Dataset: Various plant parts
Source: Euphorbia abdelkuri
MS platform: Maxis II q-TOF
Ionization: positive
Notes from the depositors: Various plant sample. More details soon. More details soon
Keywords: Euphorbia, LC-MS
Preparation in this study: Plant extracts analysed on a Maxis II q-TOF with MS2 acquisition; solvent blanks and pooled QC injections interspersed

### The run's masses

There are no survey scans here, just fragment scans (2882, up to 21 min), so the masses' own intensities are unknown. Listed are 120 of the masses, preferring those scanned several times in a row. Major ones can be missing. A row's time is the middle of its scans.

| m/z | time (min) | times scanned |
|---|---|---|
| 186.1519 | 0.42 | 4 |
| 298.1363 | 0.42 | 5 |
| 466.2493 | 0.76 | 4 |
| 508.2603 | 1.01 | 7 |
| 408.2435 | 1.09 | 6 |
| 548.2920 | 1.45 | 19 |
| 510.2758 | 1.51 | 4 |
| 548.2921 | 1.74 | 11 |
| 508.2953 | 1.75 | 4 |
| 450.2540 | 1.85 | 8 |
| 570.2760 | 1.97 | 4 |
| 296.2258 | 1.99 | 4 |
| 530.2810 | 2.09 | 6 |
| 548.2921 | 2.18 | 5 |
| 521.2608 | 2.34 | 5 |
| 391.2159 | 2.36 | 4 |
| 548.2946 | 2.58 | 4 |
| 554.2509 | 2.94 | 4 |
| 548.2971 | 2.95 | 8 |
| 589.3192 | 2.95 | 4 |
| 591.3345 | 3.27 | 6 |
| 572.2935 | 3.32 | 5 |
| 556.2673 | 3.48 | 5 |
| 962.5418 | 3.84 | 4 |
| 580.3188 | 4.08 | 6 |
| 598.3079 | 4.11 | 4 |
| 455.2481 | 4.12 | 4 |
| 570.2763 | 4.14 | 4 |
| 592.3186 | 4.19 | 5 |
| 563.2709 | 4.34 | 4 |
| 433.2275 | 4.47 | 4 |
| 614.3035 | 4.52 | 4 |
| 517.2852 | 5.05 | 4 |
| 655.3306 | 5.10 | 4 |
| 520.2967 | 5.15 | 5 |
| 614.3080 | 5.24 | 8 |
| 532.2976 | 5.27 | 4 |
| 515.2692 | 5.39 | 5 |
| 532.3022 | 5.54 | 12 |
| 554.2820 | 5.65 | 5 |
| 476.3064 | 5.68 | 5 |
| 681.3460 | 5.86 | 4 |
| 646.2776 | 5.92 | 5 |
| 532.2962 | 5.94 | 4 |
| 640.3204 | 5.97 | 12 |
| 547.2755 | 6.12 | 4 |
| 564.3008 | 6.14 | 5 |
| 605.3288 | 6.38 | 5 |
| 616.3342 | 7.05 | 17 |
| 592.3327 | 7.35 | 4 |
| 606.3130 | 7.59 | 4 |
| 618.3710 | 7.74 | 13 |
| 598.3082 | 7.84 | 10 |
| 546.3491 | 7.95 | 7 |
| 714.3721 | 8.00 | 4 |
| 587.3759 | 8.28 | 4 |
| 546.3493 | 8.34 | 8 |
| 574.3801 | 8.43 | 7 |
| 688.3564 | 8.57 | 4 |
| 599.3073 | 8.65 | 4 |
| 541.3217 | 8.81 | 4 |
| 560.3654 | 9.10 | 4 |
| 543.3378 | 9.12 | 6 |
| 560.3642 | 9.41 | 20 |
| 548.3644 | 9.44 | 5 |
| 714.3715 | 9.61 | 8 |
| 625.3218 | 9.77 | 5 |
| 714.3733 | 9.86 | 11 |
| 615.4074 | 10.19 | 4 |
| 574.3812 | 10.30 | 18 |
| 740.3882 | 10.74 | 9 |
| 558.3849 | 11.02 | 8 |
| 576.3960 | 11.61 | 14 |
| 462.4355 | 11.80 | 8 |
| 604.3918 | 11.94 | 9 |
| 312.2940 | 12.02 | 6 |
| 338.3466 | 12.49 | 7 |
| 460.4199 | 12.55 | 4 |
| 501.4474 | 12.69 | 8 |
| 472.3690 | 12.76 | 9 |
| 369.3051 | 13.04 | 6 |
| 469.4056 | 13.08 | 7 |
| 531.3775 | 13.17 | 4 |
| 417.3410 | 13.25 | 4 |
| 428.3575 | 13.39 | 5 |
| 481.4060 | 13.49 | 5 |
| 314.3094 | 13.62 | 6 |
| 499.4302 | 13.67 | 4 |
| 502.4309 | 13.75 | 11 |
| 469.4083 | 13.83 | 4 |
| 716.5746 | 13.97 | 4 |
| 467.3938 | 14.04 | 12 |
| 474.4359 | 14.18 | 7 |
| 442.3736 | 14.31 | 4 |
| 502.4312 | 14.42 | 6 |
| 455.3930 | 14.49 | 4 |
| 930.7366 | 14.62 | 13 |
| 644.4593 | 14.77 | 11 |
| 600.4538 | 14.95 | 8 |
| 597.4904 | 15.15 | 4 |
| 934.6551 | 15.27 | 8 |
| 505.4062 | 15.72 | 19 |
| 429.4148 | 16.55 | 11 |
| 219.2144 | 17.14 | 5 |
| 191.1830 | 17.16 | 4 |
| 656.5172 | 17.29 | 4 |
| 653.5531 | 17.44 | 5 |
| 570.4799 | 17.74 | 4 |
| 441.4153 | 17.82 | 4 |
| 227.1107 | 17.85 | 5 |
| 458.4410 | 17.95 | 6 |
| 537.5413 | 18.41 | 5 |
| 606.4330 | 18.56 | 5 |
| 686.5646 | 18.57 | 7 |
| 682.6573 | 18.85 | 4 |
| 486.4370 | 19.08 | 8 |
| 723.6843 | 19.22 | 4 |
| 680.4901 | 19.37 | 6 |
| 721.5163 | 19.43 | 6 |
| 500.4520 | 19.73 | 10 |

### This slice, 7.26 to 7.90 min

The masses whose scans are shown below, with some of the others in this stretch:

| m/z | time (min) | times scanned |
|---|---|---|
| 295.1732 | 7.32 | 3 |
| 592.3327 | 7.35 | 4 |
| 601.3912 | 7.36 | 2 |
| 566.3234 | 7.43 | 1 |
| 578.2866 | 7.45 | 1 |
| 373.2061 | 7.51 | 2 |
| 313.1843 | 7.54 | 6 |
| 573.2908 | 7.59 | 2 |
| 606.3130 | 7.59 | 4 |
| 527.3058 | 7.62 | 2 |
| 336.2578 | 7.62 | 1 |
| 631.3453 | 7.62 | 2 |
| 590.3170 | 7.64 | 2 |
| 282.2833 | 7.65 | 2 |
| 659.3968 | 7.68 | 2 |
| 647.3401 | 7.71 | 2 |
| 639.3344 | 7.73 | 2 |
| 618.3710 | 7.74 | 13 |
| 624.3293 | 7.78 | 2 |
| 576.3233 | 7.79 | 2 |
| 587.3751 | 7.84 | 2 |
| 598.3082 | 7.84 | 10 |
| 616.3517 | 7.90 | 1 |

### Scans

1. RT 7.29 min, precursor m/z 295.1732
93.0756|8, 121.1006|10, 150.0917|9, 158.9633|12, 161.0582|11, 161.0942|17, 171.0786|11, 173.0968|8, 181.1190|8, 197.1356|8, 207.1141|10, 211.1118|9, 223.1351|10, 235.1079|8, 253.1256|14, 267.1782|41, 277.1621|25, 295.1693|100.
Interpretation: Precursor loses H2O to 277.1621, CO to 267.1782, C3H6 to 253.1256. Ranked ion formulas (unconfirmed): C14H23N4O3+ 0.33; C17H27O2S+ 0.27. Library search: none.

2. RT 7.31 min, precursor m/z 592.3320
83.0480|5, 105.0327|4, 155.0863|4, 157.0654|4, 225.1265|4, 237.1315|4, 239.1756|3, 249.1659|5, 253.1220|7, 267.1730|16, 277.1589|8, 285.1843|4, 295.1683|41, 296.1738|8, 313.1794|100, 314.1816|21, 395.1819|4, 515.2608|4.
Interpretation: Ranked ion formulas (unconfirmed): C28H50NO12+ 0.34. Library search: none.

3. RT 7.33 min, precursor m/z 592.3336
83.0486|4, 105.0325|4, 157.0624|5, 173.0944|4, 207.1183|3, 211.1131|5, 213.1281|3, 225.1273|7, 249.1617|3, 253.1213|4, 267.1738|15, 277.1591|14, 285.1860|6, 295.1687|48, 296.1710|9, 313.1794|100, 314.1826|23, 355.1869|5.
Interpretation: Ranked ion formulas (unconfirmed): C28H50NO12+ 0.25. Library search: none.

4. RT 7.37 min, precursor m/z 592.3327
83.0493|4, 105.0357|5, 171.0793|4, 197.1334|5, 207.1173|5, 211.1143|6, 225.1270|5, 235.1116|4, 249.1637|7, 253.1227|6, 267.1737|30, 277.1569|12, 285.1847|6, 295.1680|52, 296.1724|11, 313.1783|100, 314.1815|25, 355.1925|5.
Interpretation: Ranked ion formulas (unconfirmed): C28H50NO12+ 0.38. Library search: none.

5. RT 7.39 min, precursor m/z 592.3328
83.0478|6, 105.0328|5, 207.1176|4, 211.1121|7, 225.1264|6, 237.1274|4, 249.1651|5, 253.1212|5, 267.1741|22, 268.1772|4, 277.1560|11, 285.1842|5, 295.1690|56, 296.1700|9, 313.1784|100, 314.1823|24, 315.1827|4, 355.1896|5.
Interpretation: Ranked ion formulas (unconfirmed): C28H50NO12+ 0.38. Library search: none.

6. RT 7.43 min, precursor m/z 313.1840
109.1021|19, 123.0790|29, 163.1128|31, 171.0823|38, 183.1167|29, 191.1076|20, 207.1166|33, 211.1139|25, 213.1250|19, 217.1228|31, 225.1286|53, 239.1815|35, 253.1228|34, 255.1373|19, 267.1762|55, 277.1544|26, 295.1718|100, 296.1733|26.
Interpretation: Precursor loses CH2O2 to 267.1762, C2H2O3 to 239.1815. Fragments with one fitting formula: 109.1021 C8H13+. Ranked ion formulas (unconfirmed): C17H29O3S+ 0.37. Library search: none.

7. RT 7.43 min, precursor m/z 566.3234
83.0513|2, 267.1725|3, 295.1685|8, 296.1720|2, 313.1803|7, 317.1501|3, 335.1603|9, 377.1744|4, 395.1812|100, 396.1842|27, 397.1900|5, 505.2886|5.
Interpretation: Tentative composition C30H46NO9+. What was isolated is the M+2 isotope of that ion.

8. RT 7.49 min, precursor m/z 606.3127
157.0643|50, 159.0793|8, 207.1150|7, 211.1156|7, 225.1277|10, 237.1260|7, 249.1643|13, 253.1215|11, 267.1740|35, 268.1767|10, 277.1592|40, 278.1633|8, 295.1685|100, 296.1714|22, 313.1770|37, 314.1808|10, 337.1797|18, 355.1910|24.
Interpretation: Ion C35H44NO8+, likely [M+NH4]+ of C35H40O8; structure open.
Annotated peaks: 157.0643 = C11H9O+ | 159.0793 = C11H11O+ | 207.1150 = C16H15+ | 211.1156 = C8H19O6+ | 225.1277 = C16H17O+ | 237.1260 = C17H17O+ | 249.1643 = C19H21+ | 253.1215 = C17H17O2+ | 267.1740 = C19H23O+ | 277.1592 = C20H21O+ | 337.1797 = C22H25O3+ | 355.1910 = C22H27O4+

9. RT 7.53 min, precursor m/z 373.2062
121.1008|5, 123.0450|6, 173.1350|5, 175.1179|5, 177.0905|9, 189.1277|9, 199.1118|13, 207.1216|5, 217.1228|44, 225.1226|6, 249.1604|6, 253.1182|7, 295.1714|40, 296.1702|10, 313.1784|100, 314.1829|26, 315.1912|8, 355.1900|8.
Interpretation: Ion C22H29O5+, likely [M+H]+ of C22H28O5; structure open.
Annotated peaks: 121.1008 = C9H13+ | 123.0450 = C7H7O2+ | 177.0905 = C11H13O2+ | 189.1277 = C13H17O+ | 199.1118 = C14H15O+ | 207.1216 = C9H19O5+ | 217.1228 = C14H17O2+ | 249.1604 = C19H21+ | 315.1912 = C20H27O3+ | 355.1900 = C22H27O4+

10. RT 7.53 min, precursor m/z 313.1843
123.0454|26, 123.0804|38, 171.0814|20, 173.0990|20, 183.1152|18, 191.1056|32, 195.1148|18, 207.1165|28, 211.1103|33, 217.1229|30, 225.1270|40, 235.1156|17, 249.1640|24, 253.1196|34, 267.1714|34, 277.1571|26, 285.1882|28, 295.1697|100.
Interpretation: Precursor loses CO to 285.1882. No confident formula. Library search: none.

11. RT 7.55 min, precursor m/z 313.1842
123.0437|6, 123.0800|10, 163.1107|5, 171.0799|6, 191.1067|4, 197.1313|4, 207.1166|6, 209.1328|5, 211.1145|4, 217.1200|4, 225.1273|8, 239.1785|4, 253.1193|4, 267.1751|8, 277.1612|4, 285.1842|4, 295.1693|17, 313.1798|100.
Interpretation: Tentative composition C20H25O3+.
Annotated peaks: 123.0437 = C7H7O2+ | 123.0800 = C8H11O+ | 163.1107 = C11H15O+ | 171.0799 = C12H11O+ | 191.1067 = C12H15O2+ | 197.1313 = C15H17+ | 207.1166 = C16H15+ | 209.1328 = C16H17+ | 217.1200 = C14H17O2+ | 225.1273 = C16H17O+ | 239.1785 = C18H23+ | 253.1193 = C17H17O2+ | 267.1751 = C19H23O+ | 277.1612 = C20H21O+ | 285.1842 = C19H25O2+

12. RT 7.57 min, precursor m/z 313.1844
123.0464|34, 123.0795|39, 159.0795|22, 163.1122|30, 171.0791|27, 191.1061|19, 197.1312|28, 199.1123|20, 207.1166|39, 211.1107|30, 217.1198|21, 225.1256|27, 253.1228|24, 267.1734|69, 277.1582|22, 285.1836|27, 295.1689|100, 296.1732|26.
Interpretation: Tentative composition C20H25O3+.
Annotated peaks: 123.0795 = C8H11O+ | 159.0795 = C11H11O+ | 163.1122 = C11H15O+ | 171.0791 = C12H11O+ | 191.1061 = C12H15O2+ | 197.1312 = C15H17+ | 199.1123 = C14H15O+ | 207.1166 = C16H15+ | 211.1107 = C15H15O+ | 217.1198 = C14H17O2+ | 225.1256 = C16H17O+ | 253.1228 = C17H17O2+ | 267.1734 = C19H23O+ | 277.1582 = C20H21O+ | 285.1836 = C19H25O2+

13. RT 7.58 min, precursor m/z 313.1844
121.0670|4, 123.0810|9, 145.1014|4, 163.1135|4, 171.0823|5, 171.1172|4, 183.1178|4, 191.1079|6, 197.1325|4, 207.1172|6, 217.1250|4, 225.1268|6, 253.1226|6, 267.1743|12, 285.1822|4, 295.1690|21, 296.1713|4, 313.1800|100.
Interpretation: Ranked ion formulas (unconfirmed): C17H29O3S+ 0.09. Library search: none.

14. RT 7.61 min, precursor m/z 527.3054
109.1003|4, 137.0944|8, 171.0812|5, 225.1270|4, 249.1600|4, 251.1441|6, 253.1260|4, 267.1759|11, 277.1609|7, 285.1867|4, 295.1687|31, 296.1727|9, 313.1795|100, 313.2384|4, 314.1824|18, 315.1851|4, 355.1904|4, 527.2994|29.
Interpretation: Tentative composition C31H43O7+.
Annotated peaks: 109.1003 = C8H13+ | 137.0944 = C9H13O+ | 171.0812 = C12H11O+ | 251.1441 = C18H19O+ | 267.1759 = C19H23O+ | 285.1867 = C19H25O2+ | 527.2994 = C31H43O7+ (precursor)

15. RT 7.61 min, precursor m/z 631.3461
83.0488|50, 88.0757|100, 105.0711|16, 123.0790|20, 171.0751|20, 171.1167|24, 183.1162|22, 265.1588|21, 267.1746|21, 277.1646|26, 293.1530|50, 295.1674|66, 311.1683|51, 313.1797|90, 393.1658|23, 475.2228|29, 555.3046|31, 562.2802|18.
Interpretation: Tentative composition C35H51O10+.
Annotated peaks: 83.0488 = C5H7O+ | 105.0711 = C8H9+ | 123.0790 = C8H11O+ | 171.1167 = C13H15+ | 183.1162 = C14H15+ | 265.1588 = C19H21O+ | 267.1746 = C19H23O+ | 277.1646 = C13H25O6+ | 293.1530 = C20H21O2+ | 311.1683 = C13H27O8+

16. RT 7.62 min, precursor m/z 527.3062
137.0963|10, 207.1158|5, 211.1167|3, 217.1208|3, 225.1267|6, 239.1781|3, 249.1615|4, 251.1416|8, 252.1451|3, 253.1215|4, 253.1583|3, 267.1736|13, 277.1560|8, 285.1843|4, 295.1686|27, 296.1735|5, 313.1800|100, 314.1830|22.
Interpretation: Tentative composition C31H43O7+.
Annotated peaks: 137.0963 = C9H13O+ | 207.1158 = C16H15+ | 225.1267 = C16H17O+ | 251.1416 = C18H19O+ | 267.1736 = C19H23O+ | 277.1560 = C20H21O+ | 285.1843 = C19H25O2+

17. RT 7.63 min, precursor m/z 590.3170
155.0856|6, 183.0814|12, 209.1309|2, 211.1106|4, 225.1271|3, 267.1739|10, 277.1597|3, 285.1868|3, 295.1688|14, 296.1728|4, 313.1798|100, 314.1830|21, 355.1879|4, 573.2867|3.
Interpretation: Ranked ion formulas (unconfirmed): C28H48NO12+ 0.40. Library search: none.

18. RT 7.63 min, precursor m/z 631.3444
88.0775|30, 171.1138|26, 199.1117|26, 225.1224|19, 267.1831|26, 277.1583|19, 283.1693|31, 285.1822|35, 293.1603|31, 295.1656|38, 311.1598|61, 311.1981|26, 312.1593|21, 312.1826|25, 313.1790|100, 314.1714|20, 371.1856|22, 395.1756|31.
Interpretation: No confident formula. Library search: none.

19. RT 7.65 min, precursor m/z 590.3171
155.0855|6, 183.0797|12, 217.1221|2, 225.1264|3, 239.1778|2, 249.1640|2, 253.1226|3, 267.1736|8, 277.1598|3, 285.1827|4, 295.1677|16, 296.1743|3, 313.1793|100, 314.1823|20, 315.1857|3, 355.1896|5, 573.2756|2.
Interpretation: Ranked ion formulas (unconfirmed): C28H48NO12+ 0.37. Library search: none.

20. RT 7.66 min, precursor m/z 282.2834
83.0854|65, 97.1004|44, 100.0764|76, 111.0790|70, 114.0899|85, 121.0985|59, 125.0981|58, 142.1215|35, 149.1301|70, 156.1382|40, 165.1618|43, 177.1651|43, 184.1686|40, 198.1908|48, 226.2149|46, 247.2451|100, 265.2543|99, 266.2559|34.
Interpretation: Precursor loses NH3 to 265.2543, H2O + NH3 to 247.2451. No confident formula. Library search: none.

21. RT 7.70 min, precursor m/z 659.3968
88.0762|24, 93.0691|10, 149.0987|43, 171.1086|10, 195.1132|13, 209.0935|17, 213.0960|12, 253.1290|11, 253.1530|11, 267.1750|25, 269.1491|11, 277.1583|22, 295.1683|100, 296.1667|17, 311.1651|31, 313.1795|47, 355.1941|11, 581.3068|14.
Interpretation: Fragments with one fitting formula: 88.0762 C4H10NO+. No confident formula. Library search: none.

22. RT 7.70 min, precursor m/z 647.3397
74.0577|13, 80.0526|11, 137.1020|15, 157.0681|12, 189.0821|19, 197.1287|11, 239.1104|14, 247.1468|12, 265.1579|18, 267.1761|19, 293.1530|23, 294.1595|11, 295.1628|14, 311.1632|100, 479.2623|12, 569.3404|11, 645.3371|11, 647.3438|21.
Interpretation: Tentative composition C37H47N2O8+. Another ion of the same compound would help confirm this.
Annotated peaks: 197.1287 = C10H17N2O2+ | 239.1104 = C9H19O7+ | 247.1468 = C19H19+ | 265.1579 = C19H21O+ | 267.1761 = C19H23O+ | 293.1530 = C20H21O2+ | 569.3404 = C36H45N2O4+

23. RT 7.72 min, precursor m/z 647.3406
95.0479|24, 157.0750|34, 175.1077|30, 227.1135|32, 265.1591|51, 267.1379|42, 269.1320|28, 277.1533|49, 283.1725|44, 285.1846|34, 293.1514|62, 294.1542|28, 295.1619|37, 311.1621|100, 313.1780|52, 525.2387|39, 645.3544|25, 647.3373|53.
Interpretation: Tentative composition C37H47N2O8+. Another ion of the same compound would help confirm this.
Annotated peaks: 95.0479 = C6H7O+ | 157.0750 = C10H9N2+ | 175.1077 = C7H15N2O3+ | 227.1135 = C8H19O7+ | 265.1591 = C19H21O+ | 267.1379 = C18H19O2+ | 277.1533 = C15H21N2O3+ | 283.1725 = C12H27O7+ | 285.1846 = C19H25O2+ | 647.3373 = C37H47N2O8+ (precursor)

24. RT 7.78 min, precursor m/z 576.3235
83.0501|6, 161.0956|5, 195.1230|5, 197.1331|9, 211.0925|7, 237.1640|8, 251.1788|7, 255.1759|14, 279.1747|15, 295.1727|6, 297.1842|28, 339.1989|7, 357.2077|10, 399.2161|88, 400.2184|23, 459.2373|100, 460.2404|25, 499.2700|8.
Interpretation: Ion C31H46NO9+, likely [M+NH4]+ of C31H42O9; structure open. A better scan would help confirm this.
Annotated peaks: 83.0501 = C5H7O+ | 161.0956 = C11H13O+ | 195.1230 = C8H19O5+ | 197.1331 = C15H17+ | 237.1640 = C18H21+ | 251.1788 = C19H23+ | 255.1759 = C18H23O+ | 279.1747 = C20H23O+ | 297.1842 = C20H25O2+ | 339.1989 = C15H31O8+ | 399.2161 = C24H31O5+ | 459.2373 = C26H35O7+ | 499.2700 = C29H39O7+

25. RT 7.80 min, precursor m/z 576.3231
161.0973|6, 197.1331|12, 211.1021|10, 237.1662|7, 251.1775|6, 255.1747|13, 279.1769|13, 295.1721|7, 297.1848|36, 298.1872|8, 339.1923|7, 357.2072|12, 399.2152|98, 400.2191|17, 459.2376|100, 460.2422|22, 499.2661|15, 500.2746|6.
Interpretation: Ion C31H46NO9+, likely [M+NH4]+ of C31H42O9; structure open. A better scan would help confirm this.
Annotated peaks: 161.0973 = C11H13O+ | 197.1331 = C15H17+ | 251.1775 = C19H23+ | 255.1747 = C18H23O+ | 297.1848 = C20H25O2+ | 339.1923 = C22H27O3+ | 399.2152 = C24H31O5+ | 459.2376 = C26H35O7+ | 499.2661 = C29H39O7+

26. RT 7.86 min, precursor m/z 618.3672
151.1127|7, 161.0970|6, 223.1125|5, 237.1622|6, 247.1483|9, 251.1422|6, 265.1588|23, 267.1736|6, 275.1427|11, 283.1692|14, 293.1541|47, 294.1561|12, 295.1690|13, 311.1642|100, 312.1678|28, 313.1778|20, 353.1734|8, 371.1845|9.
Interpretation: Ranked ion formulas (unconfirmed): C34H52NO9+ 0.08. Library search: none.

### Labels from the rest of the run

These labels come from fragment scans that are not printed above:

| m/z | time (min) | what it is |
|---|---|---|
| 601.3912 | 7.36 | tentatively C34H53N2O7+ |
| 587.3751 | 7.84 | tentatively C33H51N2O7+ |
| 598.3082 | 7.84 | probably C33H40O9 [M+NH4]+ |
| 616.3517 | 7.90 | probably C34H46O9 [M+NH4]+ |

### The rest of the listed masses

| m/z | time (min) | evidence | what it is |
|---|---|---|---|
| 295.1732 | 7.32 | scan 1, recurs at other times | no label (perhaps background, or a peak's tail) |
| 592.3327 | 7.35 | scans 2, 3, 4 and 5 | no label |
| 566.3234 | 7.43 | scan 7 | perhaps an isotope peak of C30H46NO9+ |
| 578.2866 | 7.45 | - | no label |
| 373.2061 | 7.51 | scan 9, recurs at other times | probably C22H28O5 [M+H]+ (perhaps background, or a peak's tail) |
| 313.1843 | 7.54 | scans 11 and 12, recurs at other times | tentatively C20H25O3+ (perhaps background, or a peak's tail) |
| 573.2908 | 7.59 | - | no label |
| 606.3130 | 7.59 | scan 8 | probably C35H40O8 [M+NH4]+ |
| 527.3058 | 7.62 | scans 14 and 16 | tentatively C31H43O7+ |
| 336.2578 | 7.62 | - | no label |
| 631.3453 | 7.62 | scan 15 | tentatively C35H51O10+ |
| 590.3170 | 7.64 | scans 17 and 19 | no label |
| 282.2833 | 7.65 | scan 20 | no label |
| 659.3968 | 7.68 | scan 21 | no label |
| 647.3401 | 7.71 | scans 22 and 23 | tentatively C37H47N2O8+ |
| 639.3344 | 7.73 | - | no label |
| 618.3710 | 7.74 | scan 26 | no label |
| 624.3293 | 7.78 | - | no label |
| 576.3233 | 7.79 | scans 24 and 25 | probably C31H42O9 [M+NH4]+ |